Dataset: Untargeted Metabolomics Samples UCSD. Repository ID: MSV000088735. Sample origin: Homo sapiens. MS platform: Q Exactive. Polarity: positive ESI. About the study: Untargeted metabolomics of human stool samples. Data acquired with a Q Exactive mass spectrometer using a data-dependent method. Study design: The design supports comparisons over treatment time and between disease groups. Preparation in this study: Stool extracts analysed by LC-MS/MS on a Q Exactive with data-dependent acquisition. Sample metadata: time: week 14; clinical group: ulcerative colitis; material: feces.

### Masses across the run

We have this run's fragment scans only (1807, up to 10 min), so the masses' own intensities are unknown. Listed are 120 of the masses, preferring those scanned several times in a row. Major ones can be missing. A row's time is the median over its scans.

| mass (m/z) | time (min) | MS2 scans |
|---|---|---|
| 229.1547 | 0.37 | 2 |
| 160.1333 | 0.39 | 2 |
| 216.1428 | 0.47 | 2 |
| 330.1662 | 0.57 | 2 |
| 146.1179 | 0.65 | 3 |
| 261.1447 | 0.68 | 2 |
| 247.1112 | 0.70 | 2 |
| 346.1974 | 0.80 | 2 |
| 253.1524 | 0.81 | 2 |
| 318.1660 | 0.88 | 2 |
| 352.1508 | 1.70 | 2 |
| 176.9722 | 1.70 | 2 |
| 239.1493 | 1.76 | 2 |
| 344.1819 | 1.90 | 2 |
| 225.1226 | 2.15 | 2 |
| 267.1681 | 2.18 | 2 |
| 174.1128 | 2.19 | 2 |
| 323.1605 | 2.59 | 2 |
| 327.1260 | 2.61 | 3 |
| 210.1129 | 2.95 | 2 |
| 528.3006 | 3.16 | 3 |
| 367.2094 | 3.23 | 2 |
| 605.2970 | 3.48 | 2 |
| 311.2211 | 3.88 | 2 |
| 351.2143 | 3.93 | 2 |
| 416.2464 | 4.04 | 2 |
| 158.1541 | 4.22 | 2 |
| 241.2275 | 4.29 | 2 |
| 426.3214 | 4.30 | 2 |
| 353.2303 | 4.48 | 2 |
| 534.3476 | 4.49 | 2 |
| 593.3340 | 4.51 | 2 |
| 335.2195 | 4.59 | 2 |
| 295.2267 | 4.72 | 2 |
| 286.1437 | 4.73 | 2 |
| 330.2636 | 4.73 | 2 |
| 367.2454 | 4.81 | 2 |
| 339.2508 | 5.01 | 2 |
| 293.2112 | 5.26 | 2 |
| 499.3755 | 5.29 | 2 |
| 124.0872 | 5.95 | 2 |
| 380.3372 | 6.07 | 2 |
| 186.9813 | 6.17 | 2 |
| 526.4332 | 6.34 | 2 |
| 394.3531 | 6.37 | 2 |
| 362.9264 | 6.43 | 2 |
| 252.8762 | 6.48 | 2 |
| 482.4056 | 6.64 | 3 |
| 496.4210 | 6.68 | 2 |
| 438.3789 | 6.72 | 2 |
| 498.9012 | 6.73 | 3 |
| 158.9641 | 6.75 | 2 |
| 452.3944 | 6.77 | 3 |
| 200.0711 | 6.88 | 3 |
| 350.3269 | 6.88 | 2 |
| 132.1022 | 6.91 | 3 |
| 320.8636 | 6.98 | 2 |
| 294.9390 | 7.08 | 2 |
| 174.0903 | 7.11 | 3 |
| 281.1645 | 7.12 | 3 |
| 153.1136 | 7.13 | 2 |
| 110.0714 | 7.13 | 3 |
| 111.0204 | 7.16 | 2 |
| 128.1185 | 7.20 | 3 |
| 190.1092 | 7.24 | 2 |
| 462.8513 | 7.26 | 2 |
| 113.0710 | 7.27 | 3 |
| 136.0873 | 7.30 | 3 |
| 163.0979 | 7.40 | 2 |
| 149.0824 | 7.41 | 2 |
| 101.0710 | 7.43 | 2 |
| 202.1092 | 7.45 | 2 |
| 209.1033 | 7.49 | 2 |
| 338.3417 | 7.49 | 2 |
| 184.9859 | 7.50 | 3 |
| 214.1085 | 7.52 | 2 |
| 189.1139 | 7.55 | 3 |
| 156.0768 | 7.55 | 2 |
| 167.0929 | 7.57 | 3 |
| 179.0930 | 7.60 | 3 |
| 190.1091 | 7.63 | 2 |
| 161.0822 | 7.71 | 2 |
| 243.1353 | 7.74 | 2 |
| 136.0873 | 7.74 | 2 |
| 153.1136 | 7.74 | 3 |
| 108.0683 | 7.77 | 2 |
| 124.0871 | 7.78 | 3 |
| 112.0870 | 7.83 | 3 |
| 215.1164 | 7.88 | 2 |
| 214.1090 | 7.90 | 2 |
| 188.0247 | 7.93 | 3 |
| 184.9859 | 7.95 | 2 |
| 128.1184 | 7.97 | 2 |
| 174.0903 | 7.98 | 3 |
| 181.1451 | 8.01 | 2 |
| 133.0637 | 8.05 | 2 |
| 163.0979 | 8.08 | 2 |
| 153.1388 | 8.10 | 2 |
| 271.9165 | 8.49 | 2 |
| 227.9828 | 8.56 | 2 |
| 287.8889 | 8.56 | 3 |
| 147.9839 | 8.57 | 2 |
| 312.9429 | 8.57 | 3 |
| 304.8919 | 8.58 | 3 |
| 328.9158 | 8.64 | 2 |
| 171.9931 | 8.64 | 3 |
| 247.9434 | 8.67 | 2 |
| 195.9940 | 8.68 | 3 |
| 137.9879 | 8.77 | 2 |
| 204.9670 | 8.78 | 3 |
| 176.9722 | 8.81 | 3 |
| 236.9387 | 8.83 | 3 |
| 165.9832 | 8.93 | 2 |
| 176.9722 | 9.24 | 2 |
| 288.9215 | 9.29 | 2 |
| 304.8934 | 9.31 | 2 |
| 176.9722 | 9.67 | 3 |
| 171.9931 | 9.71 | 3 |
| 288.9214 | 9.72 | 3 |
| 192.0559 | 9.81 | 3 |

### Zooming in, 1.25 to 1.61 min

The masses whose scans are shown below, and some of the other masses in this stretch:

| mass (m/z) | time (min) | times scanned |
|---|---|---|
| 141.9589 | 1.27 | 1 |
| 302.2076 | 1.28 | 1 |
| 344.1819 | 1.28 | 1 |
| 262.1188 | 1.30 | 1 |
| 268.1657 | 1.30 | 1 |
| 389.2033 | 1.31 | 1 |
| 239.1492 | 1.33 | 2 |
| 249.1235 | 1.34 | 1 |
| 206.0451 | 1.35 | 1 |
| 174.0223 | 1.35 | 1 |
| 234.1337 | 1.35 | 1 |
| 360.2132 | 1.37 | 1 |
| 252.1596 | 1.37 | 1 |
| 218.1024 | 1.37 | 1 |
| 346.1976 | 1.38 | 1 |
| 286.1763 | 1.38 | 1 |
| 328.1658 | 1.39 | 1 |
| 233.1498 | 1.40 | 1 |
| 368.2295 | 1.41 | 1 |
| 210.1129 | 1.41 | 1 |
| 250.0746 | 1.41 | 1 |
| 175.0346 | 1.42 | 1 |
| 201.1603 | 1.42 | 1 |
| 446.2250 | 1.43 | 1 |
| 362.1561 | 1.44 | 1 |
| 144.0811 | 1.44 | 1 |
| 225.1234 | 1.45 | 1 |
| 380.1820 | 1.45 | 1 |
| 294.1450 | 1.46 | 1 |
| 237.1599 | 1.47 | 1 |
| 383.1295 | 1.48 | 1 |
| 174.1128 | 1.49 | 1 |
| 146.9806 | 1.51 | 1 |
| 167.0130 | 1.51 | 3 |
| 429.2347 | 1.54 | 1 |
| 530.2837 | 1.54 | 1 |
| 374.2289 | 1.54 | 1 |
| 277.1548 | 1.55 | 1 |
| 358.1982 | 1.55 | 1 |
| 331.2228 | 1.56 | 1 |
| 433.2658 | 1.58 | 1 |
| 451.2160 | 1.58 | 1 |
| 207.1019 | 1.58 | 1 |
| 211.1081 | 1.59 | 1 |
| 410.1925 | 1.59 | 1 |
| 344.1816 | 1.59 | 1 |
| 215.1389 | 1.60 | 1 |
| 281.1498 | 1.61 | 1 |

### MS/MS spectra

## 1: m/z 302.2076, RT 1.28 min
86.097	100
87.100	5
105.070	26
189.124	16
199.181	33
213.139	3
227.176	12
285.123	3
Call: Ion C14H28N3O4+, likely [M+H]+ of C14H27N3O4; structure open.
Peak assignments: 227.176 = C12H23N2O2+ (C2H5NO2 lost) | 199.181 = C11H23N2O+ | 189.124 = C8H17N2O3+ | 105.070 = C8H9+ | 86.097 = C5H12N+

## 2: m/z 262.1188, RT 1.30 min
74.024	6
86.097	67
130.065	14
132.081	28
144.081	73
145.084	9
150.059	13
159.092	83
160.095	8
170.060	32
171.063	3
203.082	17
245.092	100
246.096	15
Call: Level 3: C13H15N3O3 | [M+H]+ | Trp-gly or isomer | NC(Cc1c[nH]c2ccccc12)C(=O)NCC(=O)O. Compound class: Carboxylic acids and derivatives.
Peak assignments: 245.092 = C13H13N2O3+ (NH3 lost) | 203.082 = C11H11N2O2+ (C2H5NO lost) | 170.060 = C11H8NO+ (C2H8N2O2 lost) | 159.092 = C10H11N2+ | 144.081 = C10H10N+ | 132.081 = C9H10N+ | 130.065 = C9H8N+ | 74.024 = C2H4NO2+

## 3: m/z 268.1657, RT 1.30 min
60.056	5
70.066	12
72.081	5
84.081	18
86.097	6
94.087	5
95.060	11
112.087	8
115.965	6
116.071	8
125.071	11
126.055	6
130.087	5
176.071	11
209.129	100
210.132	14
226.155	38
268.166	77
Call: Tentative composition C13H22N3O3+.
Peak assignments: 268.166 = precursor | 226.155 = C11H20N3O2+ (C2H2O lost) | 209.129 = C11H17N2O2+ (C2H5NO lost) | 176.071 = C10H10NO2+ | 130.087 = C6H12NO2+ | 126.055 = C6H8NO2+ | 125.071 = C6H9N2O+ | 116.071 = C5H10NO2+ | 112.087 = C5H10N3+ | 95.060 = C5H7N2+ | 86.097 = C5H12N+ | 84.081 = C5H10N+ | 72.081 = C4H10N+ | 70.066 = C4H8N+

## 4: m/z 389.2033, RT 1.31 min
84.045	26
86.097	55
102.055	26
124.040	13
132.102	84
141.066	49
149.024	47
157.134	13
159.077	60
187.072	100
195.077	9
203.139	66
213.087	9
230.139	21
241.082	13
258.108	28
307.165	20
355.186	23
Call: Ion C16H29N4O7+, likely [M+H]+ of C16H28N4O7; structure open.
Peak assignments: 258.108 = C10H16N3O5+ | 241.082 = C10H13N2O5+ | 230.139 = C11H20NO4+ | 213.087 = C9H13N2O4+ | 203.139 = C9H19N2O3+ | 195.077 = C9H11N2O3+ | 187.072 = C7H11N2O4+ | 159.077 = C6H11N2O3+ | 157.134 = C8H17N2O+ | 149.024 = C8H5O3+ | 141.066 = C6H9N2O2+ | 132.102 = C6H14NO2+ | 124.040 = C6H6NO2+ | 102.055 = C4H8NO2+ | 86.097 = C5H12N+ | 84.045 = C4H6NO+

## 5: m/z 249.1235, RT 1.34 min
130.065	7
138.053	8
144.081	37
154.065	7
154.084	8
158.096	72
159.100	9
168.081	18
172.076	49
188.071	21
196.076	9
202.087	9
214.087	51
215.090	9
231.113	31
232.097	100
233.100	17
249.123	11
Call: Ion C13H17N2O3+, likely [M+H]+ of C13H16N2O3; structure open.
Chance of each structure for C13H16N2O3 [M+H]+: 2-amino-3-[2-(2-hydroxyethyl)-1H-indol-3-yl]propanoic acid, NC(Cc1c(CCO)[nH]c2ccccc12)C(=O)O, p=0.19 | NC(CC12OCCC1Nc1ccccc12)C(=O)O, p=0.03 | NC(CC12CCOC1Nc1ccccc12)C(=O)O, p=0.03 | something else, p=0.75
Peak assignments: 249.123 = precursor | 232.097 = C13H14NO3+ (NH3 lost) | 231.113 = C13H15N2O2+ (H2O lost) | 214.087 = C13H12NO2+ (H2O + NH3 lost) | 202.087 = C12H12NO2+ (CH5NO lost) | 196.076 = C13H10NO+ (2 H2O + NH3 lost) | 188.071 = C11H10NO2+ (C2H7NO lost) | 172.076 = C11H10NO+ (C2H7NO2 lost) | 168.081 = C12H10N+ | 158.096 = C11H12N+ (C2H5NO3 lost) | 154.065 = C11H8N+ | 144.081 = C10H10N+ | 130.065 = C9H8N+

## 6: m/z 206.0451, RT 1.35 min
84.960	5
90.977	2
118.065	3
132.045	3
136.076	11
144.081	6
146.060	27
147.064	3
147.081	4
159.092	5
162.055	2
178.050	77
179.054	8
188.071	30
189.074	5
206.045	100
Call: Likely xanthurenic acid, O=C(O)c1cc(O)c2cccc(O)c2n1 (C10H7NO4, [M+H]+). Likely class: Quinolines and derivatives.
Chance of each structure for C10H7NO4 [M+H]+: xanthurenic acid, O=C(O)c1cc(O)c2cccc(O)c2n1, p=0.73 | something else, p=0.27
Peak assignments: 206.045 = precursor | 178.050 = C9H8NO3+ (CO lost) | 132.045 = C8H6NO+ (C2H2O3 lost)

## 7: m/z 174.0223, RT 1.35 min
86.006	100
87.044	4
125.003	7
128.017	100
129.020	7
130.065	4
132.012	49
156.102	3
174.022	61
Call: Ion C6H8NO3S+, likely [M+H]+ of C6H7NO3S; structure open.
Chance of each structure for C6H7NO3S [M+H]+: CC(=O)C1=NC(C(=O)O)CS1 (in silico), p=0.16 | 7-oxo-4-thia-1-azabicyclo[3.2.0]heptane-2-carboxylic acid, O=C(O)C1CSC2CC(=O)N21, p=0.11 | 7-oxo-4-thia-1-azabicyclo[3.2.0]heptane-3-carboxylic acid, O=C(O)C1CN2C(=O)CC2S1, p=0.04 | something else, p=0.69
Peak assignments: 174.022 = precursor | 132.012 = C4H6NO2S+ (C2H2O lost) | 128.017 = C5H6NOS+ (CH2O2 lost) | 87.044 = C4H7O2+ (C2HNOS lost) | 86.006 = C3H4NS+ (C3H4O3 lost)

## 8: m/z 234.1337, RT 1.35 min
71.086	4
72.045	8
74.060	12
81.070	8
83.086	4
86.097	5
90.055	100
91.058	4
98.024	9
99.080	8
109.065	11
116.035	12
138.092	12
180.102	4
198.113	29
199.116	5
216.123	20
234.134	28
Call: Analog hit: pantothenic acid | CC(C)(CO)C(O)C(=O)NCCC(=O)O | [M+H]+ | delta +14.0157 | +CH2. That gives C10H19NO5 ([M+H]+). The link is tentative.
Peak assignments: 234.134 = precursor | 216.123 = C10H18NO4+ (H2O lost) | 198.113 = C10H16NO3+ (2 H2O lost) | 138.092 = C8H12NO+ | 116.035 = C4H6NO3+ | 109.065 = C7H9O+ | 99.080 = C6H11O+ | 98.024 = C4H4NO2+ | 90.055 = C3H8NO2+ | 86.097 = C5H12N+ | 83.086 = C6H11+ | 81.070 = C6H9+ | 74.060 = C3H8NO+ | 72.045 = C3H6NO+ | 71.086 = C5H11+

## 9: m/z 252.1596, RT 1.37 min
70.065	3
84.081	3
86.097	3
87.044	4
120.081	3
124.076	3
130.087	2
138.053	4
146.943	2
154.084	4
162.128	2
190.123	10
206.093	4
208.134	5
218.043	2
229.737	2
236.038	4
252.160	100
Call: Tentative composition C14H22NO3+.
Peak assignments: 252.160 = precursor | 208.134 = C12H18NO2+ (C2H4O lost) | 190.123 = C12H16NO+ (C2H6O2 lost) | 162.128 = C11H16N+ (C3H6O3 lost) | 130.087 = C6H12NO2+ | 124.076 = C7H10NO+ | 120.081 = C8H10N+ | 87.044 = C4H7O2+ | 86.097 = C5H12N+ | 84.081 = C5H10N+ | 70.065 = C4H8N+

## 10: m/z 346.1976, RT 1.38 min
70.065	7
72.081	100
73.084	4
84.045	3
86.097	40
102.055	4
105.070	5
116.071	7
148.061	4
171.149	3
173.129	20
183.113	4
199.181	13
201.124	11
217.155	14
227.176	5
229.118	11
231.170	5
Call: Ion C15H28N3O6+, likely [M+H]+ of C15H27N3O6; structure open.
Peak assignments: 231.170 = C11H23N2O3+ | 229.118 = C10H17N2O4+ | 227.176 = C12H23N2O2+ | 217.155 = C10H21N2O3+ | 201.124 = C9H17N2O3+ | 199.181 = C11H23N2O+ | 183.113 = C9H15N2O2+ | 173.129 = C8H17N2O2+ | 148.061 = C5H10NO4+ | 116.071 = C5H10NO2+ | 105.070 = C8H9+ | 102.055 = C4H8NO2+ | 86.097 = C5H12N+ | 72.081 = C4H10N+ | 70.065 = C4H8N+

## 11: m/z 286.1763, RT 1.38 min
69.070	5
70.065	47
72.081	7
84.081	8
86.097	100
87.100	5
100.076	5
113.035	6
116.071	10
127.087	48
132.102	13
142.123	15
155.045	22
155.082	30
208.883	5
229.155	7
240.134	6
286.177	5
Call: Ion C13H24N3O4+, likely [M+H]+ of C13H23N3O4; structure open.
Chance of each structure for C13H23N3O4 [M+H]+: Gly-Pro-Ile, CCC(C)C(NC(=O)C1CCCN1C(=O)CN)C(=O)O, p=0.15 | Gly-Pro-Leu, CC(C)CC(NC(=O)C1CCCN1C(=O)CN)C(=O)O, p=0.10 | something else, p=0.75
Peak assignments: 286.177 = precursor | 240.134 = C11H18N3O3+ (C2H6O lost) | 229.155 = C11H21N2O3+ (C2H3NO lost) | 155.082 = C7H11N2O2+ | 155.045 = C6H7N2O3+ | 142.123 = C8H16NO+ | 132.102 = C6H14NO2+ | 127.087 = C6H11N2O+ | 116.071 = C5H10NO2+ | 113.035 = C4H5N2O2+ | 100.076 = C5H10NO+ | 86.097 = C5H12N+ | 84.081 = C5H10N+ | 72.081 = C4H10N+ | 70.065 = C4H8N+ | 69.070 = C5H9+

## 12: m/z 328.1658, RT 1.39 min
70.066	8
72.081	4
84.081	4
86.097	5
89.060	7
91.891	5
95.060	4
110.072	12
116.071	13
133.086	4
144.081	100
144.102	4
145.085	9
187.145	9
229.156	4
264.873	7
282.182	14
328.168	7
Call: Tentative formulas, best first: C18H22N3O3+ 0.76. If right, neutral C18H21N3O3, [M+H]+. Assuming C18H22N3O3+: peaks explained: 144.081 C10H10N+, 116.071 C5H10NO2+, 110.072 C5H8N3+, 86.097 C5H12N+, 84.081 C5H10N+, 70.066 C4H8N+.

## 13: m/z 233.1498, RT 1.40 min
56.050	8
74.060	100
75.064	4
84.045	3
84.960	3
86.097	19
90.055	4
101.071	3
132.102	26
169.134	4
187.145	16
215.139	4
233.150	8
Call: Ion C10H21N2O4+, likely [M+H]+ of C10H20N2O4; structure open. Likely class: Carboxylic acids and derivatives.
Peak assignments: 233.150 = precursor | 187.145 = C9H19N2O2+ (CH2O2 lost) | 169.134 = C9H17N2O+ (CH2O2 + H2O lost) | 132.102 = C6H14NO2+ | 86.097 = C5H12N+ | 74.060 = C3H8NO+ | 56.050 = C3H6N+

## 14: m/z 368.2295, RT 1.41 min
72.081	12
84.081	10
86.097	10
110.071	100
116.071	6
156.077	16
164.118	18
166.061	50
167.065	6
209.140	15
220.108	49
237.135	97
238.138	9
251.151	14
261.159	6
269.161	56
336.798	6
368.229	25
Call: [M+H]+ of C17H29N5O4; a weak lead is CC(C)CC(NC(=O)C(Cc1cnc[nH]1)NC(=O)C(N)C(C)C)C(=O)O or something close to it. Likely class: Polypeptides.
Chance of each structure for C17H29N5O4 [M+H]+: CCC(C)C(NC(=O)C(Cc1cnc[nH]1)NC(=O)C(N)C(C)C)C(=O)O, p=0.12 | CC(C)CC(NC(=O)C(Cc1cnc[nH]1)NC(=O)C(N)C(C)C)C(=O)O, p=0.12 | something else, p=0.76
Peak assignments: 368.229 = precursor | 269.161 = C12H21N4O3+ (C5H9NO lost) | 251.151 = C12H19N4O2+ | 237.135 = C11H17N4O2+ | 220.108 = C11H14N3O2+ | 209.140 = C10H17N4O+ | 166.061 = C7H8N3O2+ | 164.118 = C9H14N3+ | 156.077 = C6H10N3O2+ | 116.071 = C5H10NO2+ | 110.071 = C5H8N3+ | 86.097 = C5H12N+ | 84.081 = C5H10N+ | 72.081 = C4H10N+

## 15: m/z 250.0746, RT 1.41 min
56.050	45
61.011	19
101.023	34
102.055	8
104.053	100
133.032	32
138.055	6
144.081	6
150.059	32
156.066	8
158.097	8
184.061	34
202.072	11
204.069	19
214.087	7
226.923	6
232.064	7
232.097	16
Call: Likely N-succinyl methionine, CSCCC(NC(=O)CCC(=O)O)C(=O)O (C9H15NO5S, [M+H]+). Likely class: Carboxylic acids and derivatives.
Chance of each structure for C9H15NO5S [M+H]+: N-succinyl methionine, CSCCC(NC(=O)CCC(=O)O)C(=O)O, p=0.75 | something else, p=0.25
Peak assignments: 232.064 = C9H14NO4S+ (H2O lost) | 204.069 = C8H14NO3S+ (CH2O2 lost) | 202.072 = C8H12NO5+ (CH4S lost) | 184.061 = C8H10NO4+ | 156.066 = C7H10NO3+ (C2H6O2S lost) | 150.059 = C5H12NO2S+ (piece *NC(CCSC)C(=O)O) | 138.055 = C7H8NO2+ | 133.032 = C5H9O2S+ (piece *C(CCSC)C(=O)O) | 104.053 = C4H10NS+ | 102.055 = C4H8NO2+ | 101.023 = C4H5O3+ (piece *C(=O)CCC(=O)O) | 61.011 = C2H5S+ | 56.050 = C3H6N+

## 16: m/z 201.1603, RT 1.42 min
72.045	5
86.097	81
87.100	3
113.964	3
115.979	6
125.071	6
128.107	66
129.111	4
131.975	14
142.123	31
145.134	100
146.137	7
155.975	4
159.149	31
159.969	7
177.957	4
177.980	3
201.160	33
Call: [M+H]+ of C10H20N2O2; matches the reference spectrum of CCC(=O)NCCCCCNC(C)=O. No standard was run, so an isomer is possible.
Peak assignments: 201.160 = precursor | 159.149 = C8H19N2O+ (C2H2O lost) | 145.134 = C7H17N2O+ (piece *NCCCCCNC(C)=O) | 142.123 = C8H16NO+ (piece *CCCCCNC(=O)CC) | 128.107 = C7H14NO+ (C3H7NO lost) | 86.097 = C5H12N+ | 72.045 = C3H6NO+

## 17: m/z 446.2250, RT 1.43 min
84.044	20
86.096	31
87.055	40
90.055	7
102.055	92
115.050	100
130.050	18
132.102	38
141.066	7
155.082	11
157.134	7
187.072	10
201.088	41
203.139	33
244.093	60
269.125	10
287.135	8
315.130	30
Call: [M+H]+ of C18H31N5O8; a weak lead is CC(C)CC(NC(=O)C(C)NC(=O)C(CCC(=O)O)NC(=O)CNC(=O)CN)C(=O)O or something close to it. Likely class: Carboxylic acids and derivatives.
Chance of each structure for C18H31N5O8 [M+H]+: CC(C)CC(NC(=O)C(C)NC(=O)C(CCC(=O)O)NC(=O)CNC(=O)CN)C(=O)O, p=0.18 | something else, p=0.82
Peak assignments: 315.130 = C12H19N4O6+ | 287.135 = C11H19N4O5+ | 269.125 = C11H17N4O4+ | 244.093 = C9H14N3O5+ | 203.139 = C9H19N2O3+ | 201.088 = C8H13N2O4+ | 187.072 = C7H11N2O4+ | 157.134 = C8H17N2O+ | 155.082 = C7H11N2O2+ | 141.066 = C6H9N2O2+ | 132.102 = C6H14NO2+ | 130.050 = C5H8NO3+ | 115.050 = C4H7N2O2+ | 102.055 = C4H8NO2+ | 90.055 = C3H8NO2+ | 87.055 = C3H7N2O+ | 86.096 = C5H12N+ | 84.044 = C4H6NO+

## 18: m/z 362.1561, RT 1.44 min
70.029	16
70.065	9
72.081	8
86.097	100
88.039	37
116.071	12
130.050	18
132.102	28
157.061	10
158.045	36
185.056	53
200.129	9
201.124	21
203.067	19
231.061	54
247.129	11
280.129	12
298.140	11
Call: Ion C14H24N3O8+, likely [M+H]+ of C14H23N3O8; structure open.
Chance of each structure for C14H23N3O8 [M+H]+: Asp-Asp-Ile, CCC(C)C(NC(=O)C(CC(=O)O)NC(=O)C(N)CC(=O)O)C(=O)O, p=0.12 | Asp-Asp-Leu, CC(C)CC(NC(=O)C(CC(=O)O)NC(=O)C(N)CC(=O)O)C(=O)O, p=0.11 | something else, p=0.77
Peak assignments: 298.140 = C13H20N3O5+ (CH2O2 + H2O lost) | 280.129 = C13H18N3O4+ | 247.129 = C10H19N2O5+ | 231.061 = C8H11N2O6+ | 203.067 = C7H11N2O5+ | 201.124 = C9H17N2O3+ | 200.129 = C10H18NO3+ | 185.056 = C7H9N2O4+ | 158.045 = C6H8NO4+ | 157.061 = C6H9N2O3+ | 132.102 = C6H14NO2+ | 130.050 = C5H8NO3+ | 116.071 = C5H10NO2+ | 88.039 = C3H6NO2+ | 86.097 = C5H12N+ | 72.081 = C4H10N+ | 70.065 = C4H8N+ | 70.029 = C3H4NO+

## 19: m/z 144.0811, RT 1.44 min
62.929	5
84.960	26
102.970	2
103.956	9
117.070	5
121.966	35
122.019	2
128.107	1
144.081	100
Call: Likely inorganic or metal-containing ion. A better scan would help confirm this.

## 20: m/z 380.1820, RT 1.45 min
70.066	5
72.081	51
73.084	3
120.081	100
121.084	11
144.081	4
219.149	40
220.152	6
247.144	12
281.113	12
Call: [M+H]+ of C18H25N3O6; a weak lead is Val-Phe-Asp, CC(C)C(N)C(=O)NC(Cc1ccccc1)C(=O)NC(CC(=O)O)C(=O)O or something close to it. Likely class: Polypeptides.
Peak assignments: 281.113 = C13H17N2O5+ (C5H9NO lost) | 247.144 = C14H19N2O2+ | 219.149 = C13H19N2O+ | 120.081 = C8H10N+ | 72.081 = C4H10N+ | 70.066 = C4H8N+

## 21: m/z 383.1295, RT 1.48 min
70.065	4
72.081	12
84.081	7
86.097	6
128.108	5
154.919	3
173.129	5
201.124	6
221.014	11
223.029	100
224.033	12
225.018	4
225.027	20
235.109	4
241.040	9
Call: Small ions: 86.097 C5H12N+, 84.081 C5H10N+, 72.081 C4H10N+.

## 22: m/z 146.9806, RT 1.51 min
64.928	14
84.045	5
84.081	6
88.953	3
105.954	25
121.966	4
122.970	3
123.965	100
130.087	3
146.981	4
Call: Likely inorganic or metal-containing ion. A better scan would help confirm this.

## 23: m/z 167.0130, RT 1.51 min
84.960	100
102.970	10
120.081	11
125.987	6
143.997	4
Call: Reads as calcium adduct ion (CaC5H7N2O2+).

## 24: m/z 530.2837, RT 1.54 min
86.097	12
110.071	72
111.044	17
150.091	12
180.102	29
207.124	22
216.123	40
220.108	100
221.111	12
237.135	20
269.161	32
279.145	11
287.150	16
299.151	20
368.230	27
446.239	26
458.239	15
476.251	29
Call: Losses from the precursor: C6H10O5 to 368.230. Small ions: 150.091 C9H12NO+, 111.044 C6H7O2+, 110.071 C5H8N3+, 86.097 C5H12N+.

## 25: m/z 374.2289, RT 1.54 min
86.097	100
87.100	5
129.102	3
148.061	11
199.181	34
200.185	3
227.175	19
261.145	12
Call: [M+H]+ of C17H31N3O6; a weak lead is Ile-Ile-Glu, CCC(C)C(N)C(=O)NC(C(=O)NC(CCC(=O)O)C(=O)O)C(C)CC or something close to it.
Chance of each structure for C17H31N3O6 [M+H]+: Ile-Ile-Glu, CCC(C)C(N)C(=O)NC(C(=O)NC(CCC(=O)O)C(=O)O)C(C)CC, p=0.17 | Leu-Leu-Glu, CC(C)CC(N)C(=O)NC(CC(C)C)C(=O)NC(CCC(=O)O)C(=O)O, p=0.10 | Ile-Leu-Glu, CCC(C)C(N)C(=O)NC(CC(C)C)C(=O)NC(CCC(=O)O)C(=O)O, p=0.07 | Leu-Ile-Glu, CCC(C)C(NC(=O)C(N)CC(C)C)C(=O)NC(CCC(=O)O)C(=O)O, p=0.05 | something else, p=0.61
Peak assignments: 261.145 = C11H21N2O5+ | 227.175 = C12H23N2O2+ | 199.181 = C11H23N2O+ | 148.061 = C5H10NO4+ | 86.097 = C5H12N+

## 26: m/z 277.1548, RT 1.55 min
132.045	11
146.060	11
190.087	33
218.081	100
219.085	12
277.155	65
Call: Ion C15H21N2O3+, likely [M]+ of C15H21N2O3; structure open.
Chance of each structure for C15H21N2O3 [M]+: C[N+](C)(C)CCOC(=O)CC1C(=O)Nc2ccccc21 (in silico), p=0.13 | something else, p=0.87
Peak assignments: 277.155 = precursor | 218.081 = C12H12NO3+ (C3H9N lost) | 190.087 = C11H12NO2+ (C4H9NO lost) | 146.060 = C9H8NO+ | 132.045 = C8H6NO+

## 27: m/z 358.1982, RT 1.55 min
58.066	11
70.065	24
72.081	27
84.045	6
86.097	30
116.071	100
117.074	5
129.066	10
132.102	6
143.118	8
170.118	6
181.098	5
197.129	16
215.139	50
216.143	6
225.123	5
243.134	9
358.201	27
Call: [M+H]+ of C16H27N3O6; a weak lead is Glu-Ile-Pro, CCC(C)C(NC(=O)C(N)CCC(=O)O)C(=O)N1CCCC1C(=O)O or something close to it. Likely class: Carboxylic acids and derivatives.
Chance of each structure for C16H27N3O6 [M+H]+: Glu-Ile-Pro, CCC(C)C(NC(=O)C(N)CCC(=O)O)C(=O)N1CCCC1C(=O)O, p=0.24 | Glu-Leu-Pro, CC(C)CC(NC(=O)C(N)CCC(=O)O)C(=O)N1CCCC1C(=O)O, p=0.11 | something else, p=0.65
Peak assignments: 358.201 = precursor | 243.134 = C11H19N2O4+ | 225.123 = C11H17N2O3+ | 215.139 = C10H19N2O3+ | 197.129 = C10H17N2O2+ | 181.098 = C9H13N2O2+ | 170.118 = C9H16NO2+ | 143.118 = C7H15N2O+ | 132.102 = C6H14NO2+ | 129.066 = C5H9N2O2+ | 116.071 = C5H10NO2+ | 86.097 = C5H12N+ | 84.045 = C4H6NO+ | 72.081 = C4H10N+ | 70.065 = C4H8N+ | 58.066 = C3H8N+

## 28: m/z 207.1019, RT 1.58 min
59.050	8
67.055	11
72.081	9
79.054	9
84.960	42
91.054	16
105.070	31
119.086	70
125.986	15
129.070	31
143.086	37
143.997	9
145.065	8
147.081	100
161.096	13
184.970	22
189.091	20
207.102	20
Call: Tentative composition C12H15O3+.
Chance of each structure for C12H14O3 [M+H]+: CC(=O)C=CC=CC=CC1CCC(=O)O1 (in silico), p=0.08 | 1,3a,4,6,7,8a,9,9a-octahydroazuleno[6,7-b]furan-2,8-dione, O=C1CC2CC3C(=O)CCC3=CCC2O1, p=0.07 | 3a,4,5,6,9,10-hexahydro-1H-benzo[d][1]benzofuran-2,8-dione, O=C1C=C2CCCC3OC(=O)CC23CC1, p=0.03 | something else, p=0.82
Peak assignments: 207.102 = precursor | 189.091 = C12H13O2+ (H2O lost) | 161.096 = C11H13O+ (CH2O2 lost) | 147.081 = C10H11O+ (C2H4O2 lost) | 145.065 = C10H9O+ (C2H6O2 lost) | 143.086 = C11H11+ (CH2O2 + H2O lost) | 129.070 = C10H9+ (C2H6O3 lost) | 119.086 = C9H11+ (C3H4O3 lost) | 105.070 = C8H9+ | 91.054 = C7H7+ | 79.054 = C6H7+ | 67.055 = C5H7+ | 59.050 = C3H7O+

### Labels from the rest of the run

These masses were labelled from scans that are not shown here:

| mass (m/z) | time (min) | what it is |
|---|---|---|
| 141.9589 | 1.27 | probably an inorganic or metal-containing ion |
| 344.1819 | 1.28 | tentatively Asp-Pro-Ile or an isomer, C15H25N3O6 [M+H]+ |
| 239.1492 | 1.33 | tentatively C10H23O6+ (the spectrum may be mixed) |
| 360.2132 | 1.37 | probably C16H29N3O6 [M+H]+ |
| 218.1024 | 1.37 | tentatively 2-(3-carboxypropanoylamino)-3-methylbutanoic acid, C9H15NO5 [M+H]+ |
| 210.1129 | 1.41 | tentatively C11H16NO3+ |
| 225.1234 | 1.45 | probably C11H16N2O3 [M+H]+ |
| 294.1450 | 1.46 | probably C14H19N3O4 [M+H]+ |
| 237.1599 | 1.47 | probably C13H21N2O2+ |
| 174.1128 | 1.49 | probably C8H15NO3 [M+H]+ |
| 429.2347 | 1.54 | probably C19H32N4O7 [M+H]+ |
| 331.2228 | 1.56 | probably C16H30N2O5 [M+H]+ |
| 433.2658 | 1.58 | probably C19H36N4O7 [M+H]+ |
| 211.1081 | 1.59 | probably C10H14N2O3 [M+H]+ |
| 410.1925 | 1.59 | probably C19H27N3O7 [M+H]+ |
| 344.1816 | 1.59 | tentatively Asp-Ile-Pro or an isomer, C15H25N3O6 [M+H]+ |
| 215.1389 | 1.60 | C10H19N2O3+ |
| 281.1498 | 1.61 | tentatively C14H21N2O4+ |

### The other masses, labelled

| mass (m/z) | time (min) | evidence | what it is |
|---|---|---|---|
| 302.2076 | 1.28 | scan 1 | probably C14H27N3O4 [M+H]+ |
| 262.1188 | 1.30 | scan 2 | tentatively Trp-gly or an isomer, C13H15N3O3 [M+H]+ |
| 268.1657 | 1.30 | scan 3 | tentatively C13H22N3O3+ |
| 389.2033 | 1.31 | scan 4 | probably C16H28N4O7 [M+H]+ |
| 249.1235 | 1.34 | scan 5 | probably C13H16N2O3 [M+H]+ |
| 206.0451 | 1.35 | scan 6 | likely xanthurenic acid, C10H7NO4 [M+H]+ |
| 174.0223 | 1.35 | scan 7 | probably C6H7NO3S [M+H]+ |
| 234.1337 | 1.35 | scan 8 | probably C10H19NO5 [M+H]+ |
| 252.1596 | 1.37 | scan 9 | tentatively C14H22NO3+ |
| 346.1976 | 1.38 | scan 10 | probably C15H27N3O6 [M+H]+ |
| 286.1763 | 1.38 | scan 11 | probably C13H23N3O4 [M+H]+ |
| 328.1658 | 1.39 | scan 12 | unknown |
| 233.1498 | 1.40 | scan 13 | probably C10H20N2O4 [M+H]+ |
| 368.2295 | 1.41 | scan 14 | tentatively CC(C)CC(NC(=O)C(Cc1cnc[nH]1)NC(=O)C(N)C(C)C)C(=O)O or an isomer, C17H29N5O4 [M+H]+ |
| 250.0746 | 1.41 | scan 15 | likely N-succinyl methionine, C9H15NO5S [M+H]+ |
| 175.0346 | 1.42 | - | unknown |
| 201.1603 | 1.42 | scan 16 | putatively CCC(=O)NCCCCCNC(C)=O, C10H20N2O2 [M+H]+ |
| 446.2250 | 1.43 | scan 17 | tentatively CC(C)CC(NC(=O)C(C)NC(=O)C(CCC(=O)O)NC(=O)CNC(=O)CN)C(=O)O or an isomer, C18H31N5O8 [M+H]+ |
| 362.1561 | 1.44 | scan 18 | probably C14H23N3O8 [M+H]+ |
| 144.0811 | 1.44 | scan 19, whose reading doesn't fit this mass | unknown |
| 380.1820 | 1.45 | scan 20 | tentatively Val-Phe-Asp or an isomer, C18H25N3O6 [M+H]+ |
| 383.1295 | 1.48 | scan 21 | unknown |
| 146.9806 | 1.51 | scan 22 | probably an inorganic or metal-containing ion |
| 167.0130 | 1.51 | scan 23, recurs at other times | probably a calcium adduct ion (perhaps background, or a peak's tail) |
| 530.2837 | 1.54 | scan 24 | unknown |
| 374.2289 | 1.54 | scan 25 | tentatively Ile-Ile-Glu or an isomer, C17H31N3O6 [M+H]+ |
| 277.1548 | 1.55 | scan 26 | probably C15H21N2O3 [M]+ |
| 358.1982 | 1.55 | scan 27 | tentatively Glu-Ile-Pro or an isomer, C16H27N3O6 [M+H]+ |
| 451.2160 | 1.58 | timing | probably [M+Na]+ of the molecule that gives 429.2347 (C19H32N4O7) |
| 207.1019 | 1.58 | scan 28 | tentatively C12H15O3+ |

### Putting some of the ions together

- At 1.54 min, 2 masses probably come from one molecule, C19H32N4O7: 429.2347 [M+H]+ and 451.2160 [M+Na]+.